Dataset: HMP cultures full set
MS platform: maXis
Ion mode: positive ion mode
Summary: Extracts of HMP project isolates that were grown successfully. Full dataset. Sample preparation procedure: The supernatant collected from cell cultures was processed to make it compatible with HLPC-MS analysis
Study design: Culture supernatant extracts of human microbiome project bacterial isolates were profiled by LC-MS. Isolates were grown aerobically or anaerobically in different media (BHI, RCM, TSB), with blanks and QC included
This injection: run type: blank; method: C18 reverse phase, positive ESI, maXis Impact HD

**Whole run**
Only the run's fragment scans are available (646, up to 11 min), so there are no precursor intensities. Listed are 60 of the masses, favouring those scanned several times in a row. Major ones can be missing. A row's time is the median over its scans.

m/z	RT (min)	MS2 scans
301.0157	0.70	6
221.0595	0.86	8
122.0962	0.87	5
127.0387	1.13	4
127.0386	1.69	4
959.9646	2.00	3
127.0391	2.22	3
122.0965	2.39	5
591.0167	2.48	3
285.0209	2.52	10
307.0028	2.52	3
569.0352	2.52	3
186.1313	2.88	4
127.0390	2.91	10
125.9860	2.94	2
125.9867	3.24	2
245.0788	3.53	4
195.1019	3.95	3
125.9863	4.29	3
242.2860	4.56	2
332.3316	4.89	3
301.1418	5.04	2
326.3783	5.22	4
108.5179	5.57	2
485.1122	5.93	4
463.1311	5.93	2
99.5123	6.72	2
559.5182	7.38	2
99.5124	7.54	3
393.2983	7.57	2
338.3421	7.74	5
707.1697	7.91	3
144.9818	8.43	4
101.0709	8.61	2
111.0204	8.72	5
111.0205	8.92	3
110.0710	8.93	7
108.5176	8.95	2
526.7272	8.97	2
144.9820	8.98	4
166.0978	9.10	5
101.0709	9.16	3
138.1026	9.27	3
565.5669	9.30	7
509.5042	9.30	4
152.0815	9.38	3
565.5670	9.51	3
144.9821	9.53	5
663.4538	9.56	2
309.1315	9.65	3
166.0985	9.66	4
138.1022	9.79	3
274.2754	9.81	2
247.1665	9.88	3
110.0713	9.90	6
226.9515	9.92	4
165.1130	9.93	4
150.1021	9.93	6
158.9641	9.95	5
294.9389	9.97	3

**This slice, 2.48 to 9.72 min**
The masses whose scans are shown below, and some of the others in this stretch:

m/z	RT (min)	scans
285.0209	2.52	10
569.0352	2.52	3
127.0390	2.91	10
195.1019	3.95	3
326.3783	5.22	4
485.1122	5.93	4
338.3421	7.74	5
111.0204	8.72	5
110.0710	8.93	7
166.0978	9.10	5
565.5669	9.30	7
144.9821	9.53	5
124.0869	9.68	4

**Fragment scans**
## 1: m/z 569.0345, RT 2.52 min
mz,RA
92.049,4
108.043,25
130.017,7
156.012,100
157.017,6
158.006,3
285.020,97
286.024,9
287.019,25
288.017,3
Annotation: Composition C20H19Cl2N8O4S2+; not identified further. (p = 1.00).
Peak assignments: m/z 92.049 C6H6N+; m/z 108.043 C6H6NO+; m/z 156.012 C6H6NO2S+

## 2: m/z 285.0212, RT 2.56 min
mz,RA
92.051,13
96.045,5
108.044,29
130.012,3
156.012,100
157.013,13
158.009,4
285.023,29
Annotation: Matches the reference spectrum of Sulfachloropyridazine. Formula C10H9ClN4O2S, ion [M+H]+, structure Nc1ccc(S(=O)(=O)Nc2ccc(Cl)nn2)cc1. Could also be Sulfaclozine (Nc1ccc(S(=O)(=O)Nc2cncc(Cl)n2)cc1).
Peak assignments: m/z 108.044 C6H6NO+; m/z 156.012 C6H6NO2S+; m/z 285.023 C10H10ClN4O2S+ (precursor)

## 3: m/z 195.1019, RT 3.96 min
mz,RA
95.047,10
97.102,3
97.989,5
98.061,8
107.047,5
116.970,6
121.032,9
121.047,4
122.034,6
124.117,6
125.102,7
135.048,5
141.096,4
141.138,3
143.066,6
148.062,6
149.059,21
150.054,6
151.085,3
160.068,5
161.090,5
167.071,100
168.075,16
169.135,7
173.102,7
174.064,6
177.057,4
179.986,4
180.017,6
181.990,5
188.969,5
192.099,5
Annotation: Composition C11H15O3+; not identified further. (p = 1.00).
Peak assignments: m/z 149.059 C9H9O2+; m/z 167.071 C9H11O3+

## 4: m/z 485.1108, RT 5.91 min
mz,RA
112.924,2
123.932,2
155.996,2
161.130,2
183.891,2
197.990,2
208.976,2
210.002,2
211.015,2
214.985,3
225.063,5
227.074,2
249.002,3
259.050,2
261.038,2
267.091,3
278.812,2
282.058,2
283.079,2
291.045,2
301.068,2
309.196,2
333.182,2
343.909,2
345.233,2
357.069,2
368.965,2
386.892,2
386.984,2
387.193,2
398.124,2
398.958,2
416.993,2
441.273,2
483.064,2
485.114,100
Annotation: Composition C23H21F3N2NaO3S+; not identified further. This ion alone may not settle the call. (p = 0.90).
Peak assignments: m/z 227.074 C11H15O3S+; m/z 485.114 C23H21F3N2NaO3S+ (precursor)

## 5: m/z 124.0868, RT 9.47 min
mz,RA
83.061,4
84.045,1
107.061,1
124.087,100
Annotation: Composition C6H10N3+; not identified further. (p = 1.00).
Peak assignments: m/z 83.061 C4H7N2+; m/z 107.061 C6H7N2+; m/z 124.087 C6H10N3+ (precursor)

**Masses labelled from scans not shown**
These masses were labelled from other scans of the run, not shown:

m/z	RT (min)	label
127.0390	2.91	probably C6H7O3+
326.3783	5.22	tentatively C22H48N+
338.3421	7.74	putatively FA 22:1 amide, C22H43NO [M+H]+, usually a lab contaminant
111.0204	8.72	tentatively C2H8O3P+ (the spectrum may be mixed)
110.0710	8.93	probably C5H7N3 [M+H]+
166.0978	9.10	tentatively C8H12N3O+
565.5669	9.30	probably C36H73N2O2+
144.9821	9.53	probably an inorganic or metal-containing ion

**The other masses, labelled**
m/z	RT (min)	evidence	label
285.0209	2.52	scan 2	putatively Sulfachloropyridazine or an isomer, C10H9ClN4O2S [M+H]+, often an added standard
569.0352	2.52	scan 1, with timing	probably [2M+H]+ of the molecule that gives 285.0209 (putatively Sulfachloropyridazine or an isomer), often an added standard
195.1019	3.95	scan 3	C11H15O3+
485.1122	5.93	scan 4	probably C23H21F3N2NaO3S+
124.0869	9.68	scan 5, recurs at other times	C6H10N3+ (perhaps background, or a peak's tail)

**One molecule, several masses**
- At 2.52 min, 2 masses probably come from one molecule, putatively Sulfachloropyridazine or an isomer (C10H9ClN4O2S), often an added standard: 285.0209 [M+H]+ and 569.0352 [2M+H]+.